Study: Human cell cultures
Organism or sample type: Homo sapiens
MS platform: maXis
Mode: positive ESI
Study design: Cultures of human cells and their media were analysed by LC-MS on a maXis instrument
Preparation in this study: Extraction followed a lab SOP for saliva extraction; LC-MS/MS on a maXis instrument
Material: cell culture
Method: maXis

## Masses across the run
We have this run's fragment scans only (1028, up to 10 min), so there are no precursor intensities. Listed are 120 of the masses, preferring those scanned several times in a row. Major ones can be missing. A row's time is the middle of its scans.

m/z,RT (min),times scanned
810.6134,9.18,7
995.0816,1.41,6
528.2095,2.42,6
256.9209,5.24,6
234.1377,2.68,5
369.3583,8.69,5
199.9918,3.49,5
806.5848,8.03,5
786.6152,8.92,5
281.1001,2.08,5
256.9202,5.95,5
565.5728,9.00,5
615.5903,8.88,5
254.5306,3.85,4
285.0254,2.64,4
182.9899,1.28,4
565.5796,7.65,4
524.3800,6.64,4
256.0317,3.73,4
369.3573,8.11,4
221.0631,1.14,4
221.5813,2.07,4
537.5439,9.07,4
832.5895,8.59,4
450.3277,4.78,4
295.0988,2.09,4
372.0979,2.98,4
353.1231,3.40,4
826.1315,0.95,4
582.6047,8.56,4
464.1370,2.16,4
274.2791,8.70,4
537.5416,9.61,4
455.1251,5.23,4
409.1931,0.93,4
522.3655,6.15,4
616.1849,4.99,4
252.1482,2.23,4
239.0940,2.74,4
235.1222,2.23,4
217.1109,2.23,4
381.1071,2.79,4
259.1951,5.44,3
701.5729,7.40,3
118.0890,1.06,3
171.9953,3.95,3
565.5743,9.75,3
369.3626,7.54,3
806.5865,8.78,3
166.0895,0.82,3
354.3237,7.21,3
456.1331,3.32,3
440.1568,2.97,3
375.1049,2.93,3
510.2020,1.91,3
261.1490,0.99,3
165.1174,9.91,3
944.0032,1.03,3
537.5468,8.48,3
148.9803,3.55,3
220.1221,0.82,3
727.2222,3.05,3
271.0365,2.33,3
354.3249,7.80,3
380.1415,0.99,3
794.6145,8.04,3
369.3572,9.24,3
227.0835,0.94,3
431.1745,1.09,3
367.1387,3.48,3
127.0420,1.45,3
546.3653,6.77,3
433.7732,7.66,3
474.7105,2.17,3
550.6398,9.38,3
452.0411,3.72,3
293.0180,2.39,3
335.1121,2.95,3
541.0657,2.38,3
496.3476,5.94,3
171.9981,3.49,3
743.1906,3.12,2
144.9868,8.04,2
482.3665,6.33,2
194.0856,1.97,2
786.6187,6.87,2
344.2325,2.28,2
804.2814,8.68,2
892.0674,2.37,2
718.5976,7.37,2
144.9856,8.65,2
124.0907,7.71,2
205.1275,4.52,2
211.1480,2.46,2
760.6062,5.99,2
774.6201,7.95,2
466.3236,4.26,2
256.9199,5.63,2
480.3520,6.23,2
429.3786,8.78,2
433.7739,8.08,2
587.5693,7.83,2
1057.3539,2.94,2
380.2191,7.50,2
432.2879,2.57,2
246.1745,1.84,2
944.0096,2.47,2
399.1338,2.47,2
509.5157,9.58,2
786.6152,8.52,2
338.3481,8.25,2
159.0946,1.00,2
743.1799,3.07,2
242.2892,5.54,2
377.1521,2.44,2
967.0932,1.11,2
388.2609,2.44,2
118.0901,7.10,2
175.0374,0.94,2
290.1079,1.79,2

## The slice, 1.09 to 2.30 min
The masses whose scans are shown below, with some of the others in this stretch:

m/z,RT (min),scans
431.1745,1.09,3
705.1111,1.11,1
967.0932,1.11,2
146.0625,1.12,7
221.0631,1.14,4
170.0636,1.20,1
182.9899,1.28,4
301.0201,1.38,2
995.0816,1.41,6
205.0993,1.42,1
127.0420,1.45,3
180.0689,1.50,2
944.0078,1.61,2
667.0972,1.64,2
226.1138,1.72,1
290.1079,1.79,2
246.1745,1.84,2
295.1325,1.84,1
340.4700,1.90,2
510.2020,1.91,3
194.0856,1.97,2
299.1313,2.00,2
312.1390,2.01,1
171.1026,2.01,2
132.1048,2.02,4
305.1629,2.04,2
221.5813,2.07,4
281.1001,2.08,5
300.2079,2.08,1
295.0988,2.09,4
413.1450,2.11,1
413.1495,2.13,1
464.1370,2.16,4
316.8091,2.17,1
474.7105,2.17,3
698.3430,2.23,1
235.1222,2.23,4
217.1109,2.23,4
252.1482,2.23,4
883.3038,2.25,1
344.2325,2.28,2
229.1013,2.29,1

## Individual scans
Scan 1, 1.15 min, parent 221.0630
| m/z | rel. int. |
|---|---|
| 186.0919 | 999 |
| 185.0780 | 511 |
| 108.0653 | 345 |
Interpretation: C10H10ClN4+; most likely C10H9ClN4 as [M+H]+. No structure assigned. A better scan would help confirm this.
Candidates for C10H9ClN4 [M+H]+, with the chance of each:
4-N-(6-chloropyridazin-3-yl)benzene-1,4-diamine, Nc1ccc(Nc2ccc(Cl)nn2)cc1: 26%
4-N-(5-chloropyrimidin-2-yl)benzene-1,4-diamine, Nc1ccc(Nc2ncc(Cl)cn2)cc1: 4%
Nc1ccc(Nc2nccc(Cl)n2)cc1 (in silico): 3%
something else: 67%

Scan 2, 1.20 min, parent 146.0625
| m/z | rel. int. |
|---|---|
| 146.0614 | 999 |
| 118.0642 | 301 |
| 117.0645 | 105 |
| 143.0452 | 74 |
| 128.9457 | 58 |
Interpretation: Tentative composition C9H8NO+.
Fragment ions:
118.0642 = C8H8N+ (loss of CO)
146.0614 = C9H8NO+ (precursor)

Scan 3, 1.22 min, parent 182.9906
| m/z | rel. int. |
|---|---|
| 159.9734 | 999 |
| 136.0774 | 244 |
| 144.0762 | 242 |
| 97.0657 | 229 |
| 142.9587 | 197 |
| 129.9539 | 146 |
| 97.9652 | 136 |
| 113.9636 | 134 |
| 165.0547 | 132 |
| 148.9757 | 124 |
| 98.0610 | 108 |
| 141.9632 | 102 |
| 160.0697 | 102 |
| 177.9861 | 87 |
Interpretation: Tentative composition C9H4NaOS+. A better scan would help confirm this. Some main peaks are unassigned, so the spectrum may be mixed.

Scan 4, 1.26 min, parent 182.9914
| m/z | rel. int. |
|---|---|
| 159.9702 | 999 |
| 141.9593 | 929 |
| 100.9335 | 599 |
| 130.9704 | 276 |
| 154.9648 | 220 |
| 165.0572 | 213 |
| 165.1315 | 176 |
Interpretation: Likely inorganic or metal-containing ion. A better scan would help confirm this.

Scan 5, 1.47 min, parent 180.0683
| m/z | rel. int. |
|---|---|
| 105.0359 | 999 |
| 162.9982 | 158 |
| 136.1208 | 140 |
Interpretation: Composition C9H10NO3+; not identified further. A better scan would help confirm this. Some main peaks are unassigned, so the spectrum may be mixed.

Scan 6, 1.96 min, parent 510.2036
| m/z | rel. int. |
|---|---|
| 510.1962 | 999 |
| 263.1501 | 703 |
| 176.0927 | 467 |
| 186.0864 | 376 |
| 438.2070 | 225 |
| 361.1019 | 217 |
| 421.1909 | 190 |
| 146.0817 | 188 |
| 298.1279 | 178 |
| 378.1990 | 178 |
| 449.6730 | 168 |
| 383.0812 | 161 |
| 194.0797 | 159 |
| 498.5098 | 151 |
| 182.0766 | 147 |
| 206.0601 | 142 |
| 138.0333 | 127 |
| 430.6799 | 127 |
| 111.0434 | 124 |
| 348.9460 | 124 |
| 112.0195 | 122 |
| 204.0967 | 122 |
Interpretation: By mass alone: 146.0817 C6H12NO3+.

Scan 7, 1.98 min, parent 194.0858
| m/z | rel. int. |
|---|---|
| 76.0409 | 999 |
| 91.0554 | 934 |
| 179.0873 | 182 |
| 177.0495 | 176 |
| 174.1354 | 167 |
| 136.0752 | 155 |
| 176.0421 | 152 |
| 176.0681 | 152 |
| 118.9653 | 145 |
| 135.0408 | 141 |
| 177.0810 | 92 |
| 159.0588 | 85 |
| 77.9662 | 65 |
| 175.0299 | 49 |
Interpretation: By mass alone: 76.0409 C2H6NO2+. Tentative formulas, best first: C7H16NO3S+ 0.26.

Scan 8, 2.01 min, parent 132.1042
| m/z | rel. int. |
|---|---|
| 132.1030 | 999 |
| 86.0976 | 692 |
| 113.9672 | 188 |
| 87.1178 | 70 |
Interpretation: Tentative composition C6H14NO2+.
Fragment ions:
86.0976 = C5H12N+ (loss of CH2O2)
132.1030 = C6H14NO2+ (precursor)
Candidates for C6H13NO2 [M+H]+, with the chance of each:
Leucine, CC(C)CC(N)C(=O)O: 27%
something else: 73%

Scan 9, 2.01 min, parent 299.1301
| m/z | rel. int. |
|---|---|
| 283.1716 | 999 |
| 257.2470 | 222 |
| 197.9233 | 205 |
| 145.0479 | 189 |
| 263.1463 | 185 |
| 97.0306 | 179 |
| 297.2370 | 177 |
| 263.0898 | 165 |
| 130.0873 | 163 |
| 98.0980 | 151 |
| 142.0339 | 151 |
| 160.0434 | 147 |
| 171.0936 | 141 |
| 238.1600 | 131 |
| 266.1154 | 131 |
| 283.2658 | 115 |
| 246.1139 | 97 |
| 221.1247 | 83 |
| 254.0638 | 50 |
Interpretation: By mass alone: 98.0980 C6H12N+, 97.0306 C5H5O2+.

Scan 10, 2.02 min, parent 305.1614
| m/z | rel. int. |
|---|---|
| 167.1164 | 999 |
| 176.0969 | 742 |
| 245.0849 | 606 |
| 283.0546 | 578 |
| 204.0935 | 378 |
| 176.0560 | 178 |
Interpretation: Tentative composition C12H26NaO7+. Another ion of the same compound would help confirm this.

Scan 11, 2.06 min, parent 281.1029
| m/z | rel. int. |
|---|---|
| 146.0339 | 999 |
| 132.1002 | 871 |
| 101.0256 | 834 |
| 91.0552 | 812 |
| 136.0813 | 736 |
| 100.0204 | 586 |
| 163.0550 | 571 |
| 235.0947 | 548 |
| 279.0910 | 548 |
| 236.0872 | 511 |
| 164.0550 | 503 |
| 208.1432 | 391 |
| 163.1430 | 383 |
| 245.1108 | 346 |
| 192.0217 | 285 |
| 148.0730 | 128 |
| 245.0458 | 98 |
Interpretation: Neutral losses: CH2O2 to 235.0947. By mass alone: 91.0552 C7H7+. Commonly read as 91.0552 (benzyl or tropylium), though other structures fit.

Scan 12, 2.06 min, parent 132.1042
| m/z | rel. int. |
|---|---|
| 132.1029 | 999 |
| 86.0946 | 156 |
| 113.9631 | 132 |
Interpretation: Tentative composition C6H14NO2+. A better scan would help confirm this.

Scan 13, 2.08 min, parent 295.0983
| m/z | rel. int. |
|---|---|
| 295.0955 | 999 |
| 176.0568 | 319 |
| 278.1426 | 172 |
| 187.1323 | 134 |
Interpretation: Likely Pteroic acid, Nc1nc(O)c2nc(CNc3ccc(C(=O)O)cc3)cnc2n1 or a close isomer (C14H12N6O3, [M+H-H2O]+). A better scan would help confirm this.
Fragment ions:
176.0568 = C7H6N5O+ (loss of C7H5NO)
295.0955 = C14H11N6O2+ (precursor)
Candidates for C14H12N6O3 [M+H-H2O]+, with the chance of each:
Pteroic acid, Nc1nc(O)c2nc(CNc3ccc(C(=O)O)cc3)cnc2n1: 27%
something else: 73%

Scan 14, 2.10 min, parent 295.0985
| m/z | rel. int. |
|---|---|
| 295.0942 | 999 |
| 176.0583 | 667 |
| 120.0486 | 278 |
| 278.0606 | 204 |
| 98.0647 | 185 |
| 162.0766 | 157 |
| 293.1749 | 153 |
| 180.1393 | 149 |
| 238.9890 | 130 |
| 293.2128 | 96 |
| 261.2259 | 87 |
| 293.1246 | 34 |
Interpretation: Tentative composition C14H11N6O2+. A better scan would help confirm this.

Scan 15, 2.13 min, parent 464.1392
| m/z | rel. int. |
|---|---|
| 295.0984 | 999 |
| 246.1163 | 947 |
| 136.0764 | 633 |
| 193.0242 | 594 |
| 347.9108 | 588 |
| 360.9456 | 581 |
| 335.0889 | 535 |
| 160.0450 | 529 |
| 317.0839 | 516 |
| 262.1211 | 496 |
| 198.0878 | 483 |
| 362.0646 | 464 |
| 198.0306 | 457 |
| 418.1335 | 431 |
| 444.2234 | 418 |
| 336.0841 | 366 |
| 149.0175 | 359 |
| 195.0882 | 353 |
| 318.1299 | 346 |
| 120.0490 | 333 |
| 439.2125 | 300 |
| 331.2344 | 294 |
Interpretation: Neutral losses: CH2O2 to 418.1335. Tentative formulas, best first: C17H26N3O10S+ 0.10.

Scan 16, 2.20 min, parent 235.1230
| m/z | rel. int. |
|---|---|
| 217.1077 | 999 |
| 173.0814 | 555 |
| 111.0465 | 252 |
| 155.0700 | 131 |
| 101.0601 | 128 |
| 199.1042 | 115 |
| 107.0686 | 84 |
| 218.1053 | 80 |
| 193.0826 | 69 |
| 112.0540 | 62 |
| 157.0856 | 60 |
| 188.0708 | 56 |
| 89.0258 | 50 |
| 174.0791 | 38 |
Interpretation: Tentative formulas, best first: C11H15N4O2+ 0.15.

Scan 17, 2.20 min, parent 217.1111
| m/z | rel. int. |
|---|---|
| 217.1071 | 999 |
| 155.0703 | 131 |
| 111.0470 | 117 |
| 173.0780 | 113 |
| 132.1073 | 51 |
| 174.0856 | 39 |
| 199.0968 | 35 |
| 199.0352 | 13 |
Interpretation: Tentative composition C10H17O5+. A better scan would help confirm this.

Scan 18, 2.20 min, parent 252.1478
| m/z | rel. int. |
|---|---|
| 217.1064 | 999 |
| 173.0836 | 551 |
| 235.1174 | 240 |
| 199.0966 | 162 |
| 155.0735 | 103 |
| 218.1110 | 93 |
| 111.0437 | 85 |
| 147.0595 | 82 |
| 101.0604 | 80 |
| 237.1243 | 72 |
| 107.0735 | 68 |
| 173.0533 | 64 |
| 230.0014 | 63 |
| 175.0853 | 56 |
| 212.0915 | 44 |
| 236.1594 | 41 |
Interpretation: [M+NH4]+ of C10H18O6; a weak lead is 6-[2-(2-hydroxyethoxy)ethoxy]-6-oxohexanoic acid, O=C(O)CCCCC(=O)OCCOCCO or something close to it.
Fragment ions:
101.0604 = C5H9O2+ (loss of C5H13NO4)
111.0437 = C6H7O2+
199.0966 = C10H15O4+ (loss of 2 H2O + NH3)
217.1064 = C10H17O5+ (loss of H2O + NH3)
235.1174 = C10H19O6+ (loss of NH3)
Candidates for C10H18O6 [M+NH4]+, with the chance of each:
6-[2-(2-hydroxyethoxy)ethoxy]-6-oxohexanoic acid, O=C(O)CCCCC(=O)OCCOCCO: 43%
bis(2-hydroxyethyl) hexanedioate, O=C(CCCCC(=O)OCCO)OCCO: 16%
bis(2-hydroxyethyl) 2,3-dimethylbutanedioate, CC(C(=O)OCCO)C(C)C(=O)OCCO: 4%
CC(=COCCOCCO)C(=O)OCCO: 3%
something else: 34%

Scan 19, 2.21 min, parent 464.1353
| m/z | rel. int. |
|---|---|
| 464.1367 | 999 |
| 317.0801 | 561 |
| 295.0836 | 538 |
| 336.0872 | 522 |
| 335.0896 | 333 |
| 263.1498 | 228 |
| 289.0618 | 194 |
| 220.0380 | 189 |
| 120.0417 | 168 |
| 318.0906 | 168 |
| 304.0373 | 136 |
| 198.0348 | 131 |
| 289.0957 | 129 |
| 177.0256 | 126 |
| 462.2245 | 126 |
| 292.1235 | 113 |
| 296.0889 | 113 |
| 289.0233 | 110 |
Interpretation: Tentatively folic acid, Nc1nc(=O)c2nc(CNc3ccc(C(=O)NC(CCC(=O)O)C(=O)O)cc3)cnc2[nH]1 (C19H19N7O6, [M+Na]+).
Fragment ions:
292.1235 = C16H14N5O+ (loss of C3H5N2NaO5)
Candidates for C19H19N7O6 [M+Na]+, with the chance of each:
folic acid, Nc1nc(=O)c2nc(CNc3ccc(C(=O)NC(CCC(=O)O)C(=O)O)cc3)cnc2[nH]1: 67%
something else: 33%

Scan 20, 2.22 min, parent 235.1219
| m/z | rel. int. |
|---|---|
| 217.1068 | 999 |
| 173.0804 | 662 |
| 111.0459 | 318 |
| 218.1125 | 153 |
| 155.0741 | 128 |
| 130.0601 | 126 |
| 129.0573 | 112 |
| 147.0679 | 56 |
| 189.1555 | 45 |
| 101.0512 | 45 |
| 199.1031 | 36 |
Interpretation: Appears at about the same time as scan 18, and together they fit one molecule, C10H18O6, as [M+NH4]+ there and [M+H]+ here. So this ion is probably C10H19O6+.
Fragment ions:
111.0459 = C6H7O2+
173.0804 = C8H13O4+ (loss of C2H6O2)
217.1068 = C10H17O5+ (loss of H2O)
Candidates for C10H18O6 [M+H]+, with the chance of each:
bis(2-hydroxyethyl) hexanedioate, O=C(CCCCC(=O)OCCO)OCCO: 21%
6-[2-(2-hydroxyethoxy)ethoxy]-6-oxohexanoic acid, O=C(O)CCCCC(=O)OCCOCCO: 11%
something else: 68%

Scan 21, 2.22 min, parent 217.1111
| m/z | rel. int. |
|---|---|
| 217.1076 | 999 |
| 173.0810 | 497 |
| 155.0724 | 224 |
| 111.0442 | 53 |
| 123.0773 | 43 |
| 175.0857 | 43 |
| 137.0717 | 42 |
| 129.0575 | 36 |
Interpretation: Appears at about the same time as scan 18, and the two masses fit one molecule, C10H18O6, as [M+NH4]+ there and [M+H-H2O]+ here. Without that clue: Tentatively Lactone G (AA-DEG), O=C1CCCCC(=O)OCCOCCO1 (C10H16O5, [M+H]+). A better scan would help confirm this.
Fragment ions:
111.0442 = C6H7O2+ (loss of C4H10O3)
155.0724 = C8H11O3+ (loss of C2H6O2)
173.0810 = C8H13O4+ (loss of C2H4O)
217.1076 = C10H17O5+ (precursor)
Candidates, with the chance of each:
Lactone G (AA-DEG), O=C1CCCCC(=O)OCCOCCO1 as [M+H]+: 56%
bis(2-hydroxyethyl) hexanedioate, O=C(CCCCC(=O)OCCO)OCCO as [M+H-H2O]+: 5%
6-[2-(2-hydroxyethoxy)ethoxy]-6-oxohexanoic acid, O=C(O)CCCCC(=O)OCCOCCO as [M+H-H2O]+: 4%
something else: 35%

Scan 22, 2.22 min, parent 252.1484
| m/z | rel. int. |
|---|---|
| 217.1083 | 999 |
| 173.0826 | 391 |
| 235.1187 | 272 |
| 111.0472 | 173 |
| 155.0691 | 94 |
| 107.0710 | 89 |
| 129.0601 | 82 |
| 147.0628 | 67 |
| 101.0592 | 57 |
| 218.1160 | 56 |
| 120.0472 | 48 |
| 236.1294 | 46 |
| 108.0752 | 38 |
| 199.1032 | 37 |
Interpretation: C10H22NO6+; most likely C10H18O6 as [M+NH4]+. No structure assigned.
Fragment ions:
101.0592 = C5H9O2+ (loss of C5H13NO4)
107.0710 = C4H11O3+ (loss of C6H11NO3)
155.0691 = C8H11O3+
173.0826 = C8H13O4+
217.1083 = C10H17O5+ (loss of H2O + NH3)
235.1187 = C10H19O6+ (loss of NH3)
Candidates for C10H18O6 [M+NH4]+, with the chance of each:
6-[2-(2-hydroxyethoxy)ethoxy]-6-oxohexanoic acid, O=C(O)CCCCC(=O)OCCOCCO: 43%
bis(2-hydroxyethyl) hexanedioate, O=C(CCCCC(=O)OCCO)OCCO: 16%
bis(2-hydroxyethyl) 2,3-dimethylbutanedioate, CC(C(=O)OCCO)C(C)C(=O)OCCO: 4%
CC(=COCCOCCO)C(=O)OCCO: 3%
something else: 34%

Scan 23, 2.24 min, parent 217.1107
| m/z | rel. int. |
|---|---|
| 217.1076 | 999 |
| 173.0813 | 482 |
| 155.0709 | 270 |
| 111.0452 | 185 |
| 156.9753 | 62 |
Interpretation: Comes out with scan 18, and the two masses fit one molecule, C10H18O6, as [M+NH4]+ there and [M+H-H2O]+ here. Going by this scan only: Tentatively Lactone G (AA-DEG), O=C1CCCCC(=O)OCCOCCO1 (C10H16O5, [M+H]+). A better scan would help confirm this.
Fragment ions:
111.0452 = C6H7O2+ (loss of C4H10O3)
155.0709 = C8H11O3+ (loss of C2H6O2)
173.0813 = C8H13O4+ (loss of C2H4O)
217.1076 = C10H17O5+ (precursor)
Candidates, with the chance of each:
Lactone G (AA-DEG), O=C1CCCCC(=O)OCCOCCO1 as [M+H]+: 58%
bis(2-hydroxyethyl) hexanedioate, O=C(CCCCC(=O)OCCO)OCCO as [M+H-H2O]+: 5%
6-[2-(2-hydroxyethoxy)ethoxy]-6-oxohexanoic acid, O=C(O)CCCCC(=O)OCCOCCO as [M+H-H2O]+: 4%
something else: 33%

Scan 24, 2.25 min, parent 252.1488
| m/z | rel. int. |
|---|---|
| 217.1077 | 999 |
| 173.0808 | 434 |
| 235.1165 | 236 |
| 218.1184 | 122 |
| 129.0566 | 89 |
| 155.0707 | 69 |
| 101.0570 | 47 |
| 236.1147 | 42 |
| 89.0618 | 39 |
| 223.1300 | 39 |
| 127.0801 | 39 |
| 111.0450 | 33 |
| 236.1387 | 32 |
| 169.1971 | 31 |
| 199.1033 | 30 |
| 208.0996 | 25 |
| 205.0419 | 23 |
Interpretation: Tentative composition C10H22NO6+. Another ion of the same compound would help confirm this.
Fragment ions:
129.0566 = C6H9O3+
155.0707 = C8H11O3+
173.0808 = C8H13O4+
217.1077 = C10H17O5+ (loss of H2O + NH3)
235.1165 = C10H19O6+ (loss of NH3)
236.1147 = C9H18NO6+ (loss of CH4)

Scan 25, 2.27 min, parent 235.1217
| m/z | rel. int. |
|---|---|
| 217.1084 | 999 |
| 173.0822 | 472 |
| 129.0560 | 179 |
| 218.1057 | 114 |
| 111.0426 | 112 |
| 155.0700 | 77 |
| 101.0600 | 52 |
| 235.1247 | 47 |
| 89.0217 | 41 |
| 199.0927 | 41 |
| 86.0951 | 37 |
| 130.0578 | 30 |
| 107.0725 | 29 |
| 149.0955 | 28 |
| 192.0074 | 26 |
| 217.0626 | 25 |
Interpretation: Elutes with scan 18, and together they fit one molecule, C10H18O6, as [M+NH4]+ there and [M+H]+ here. That would make the ion C10H19O6+.
Fragment ions:
101.0600 = C5H9O2+ (loss of C5H10O4)
129.0560 = C6H9O3+ (loss of C4H10O3)
155.0700 = C8H11O3+
173.0822 = C8H13O4+ (loss of C2H6O2)
217.1084 = C10H17O5+ (loss of H2O)
Candidates for C10H18O6 [M+H]+, with the chance of each:
6-[2-(2-hydroxyethoxy)ethoxy]-6-oxohexanoic acid, O=C(O)CCCCC(=O)OCCOCCO: 53%
bis(2-hydroxyethyl) hexanedioate, O=C(CCCCC(=O)OCCO)OCCO: 18%
something else: 29%

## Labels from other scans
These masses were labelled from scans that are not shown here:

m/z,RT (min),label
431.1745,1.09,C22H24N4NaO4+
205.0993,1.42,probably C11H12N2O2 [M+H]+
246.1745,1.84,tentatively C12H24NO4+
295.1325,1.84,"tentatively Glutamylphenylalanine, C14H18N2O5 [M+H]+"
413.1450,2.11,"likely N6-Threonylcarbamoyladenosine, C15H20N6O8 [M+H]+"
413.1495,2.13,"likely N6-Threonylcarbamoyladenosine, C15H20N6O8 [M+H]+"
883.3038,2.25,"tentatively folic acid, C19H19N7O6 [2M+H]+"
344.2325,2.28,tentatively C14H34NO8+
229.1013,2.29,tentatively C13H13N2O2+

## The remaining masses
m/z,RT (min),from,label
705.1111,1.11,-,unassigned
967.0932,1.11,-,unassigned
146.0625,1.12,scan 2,tentatively C9H8NO+
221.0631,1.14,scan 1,probably C10H9ClN4 [M+H]+
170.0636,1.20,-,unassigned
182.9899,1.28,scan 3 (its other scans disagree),tentatively C9H4NaOS+ (the spectrum may be mixed)
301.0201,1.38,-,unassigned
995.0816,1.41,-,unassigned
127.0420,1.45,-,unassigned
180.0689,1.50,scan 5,probably C9H10NO3+ (the spectrum may be mixed)
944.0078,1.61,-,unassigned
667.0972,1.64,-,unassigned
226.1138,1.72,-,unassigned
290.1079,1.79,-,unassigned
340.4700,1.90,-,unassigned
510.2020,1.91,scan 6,unassigned
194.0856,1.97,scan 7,unassigned
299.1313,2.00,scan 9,unassigned
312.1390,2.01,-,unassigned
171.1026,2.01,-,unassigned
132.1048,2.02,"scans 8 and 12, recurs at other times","tentatively C6H14NO2+ (perhaps background, or a peak's tail)"
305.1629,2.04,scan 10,tentatively C12H26NaO7+
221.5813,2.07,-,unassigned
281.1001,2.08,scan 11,unassigned
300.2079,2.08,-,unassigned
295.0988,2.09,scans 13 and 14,"likely Pteroic acid or an isomer, C14H12N6O3 [M+H-H2O]+"
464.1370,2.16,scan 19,"tentatively folic acid, C19H19N7O6 [M+Na]+"
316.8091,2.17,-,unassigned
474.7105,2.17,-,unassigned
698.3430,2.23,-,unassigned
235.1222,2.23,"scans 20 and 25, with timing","probably [M+H]+ of the molecule that gives 252.1482 (C10H18O6), usually a lab contaminant"
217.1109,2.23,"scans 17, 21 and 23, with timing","tentatively Lactone G (AA-DEG), C10H16O5 [M+H]+, usually a lab contaminant, though it may just be [M+H-H2O]+ of the molecule that gives 252.1482 (C10H18O6), usually a lab contaminant"
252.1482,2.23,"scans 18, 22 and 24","tentatively 6-[2-(2-hydroxyethoxy)ethoxy]-6-oxohexanoic acid or an isomer, C10H18O6 [M+NH4]+, usually a lab contaminant"

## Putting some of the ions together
- At 2.23 min, 2 masses probably come from one molecule, tentatively 6-[2-(2-hydroxyethoxy)ethoxy]-6-oxohexanoic acid or an isomer (C10H18O6), usually a lab contaminant: 252.1482 [M+NH4]+ and 235.1222 [M+H]+.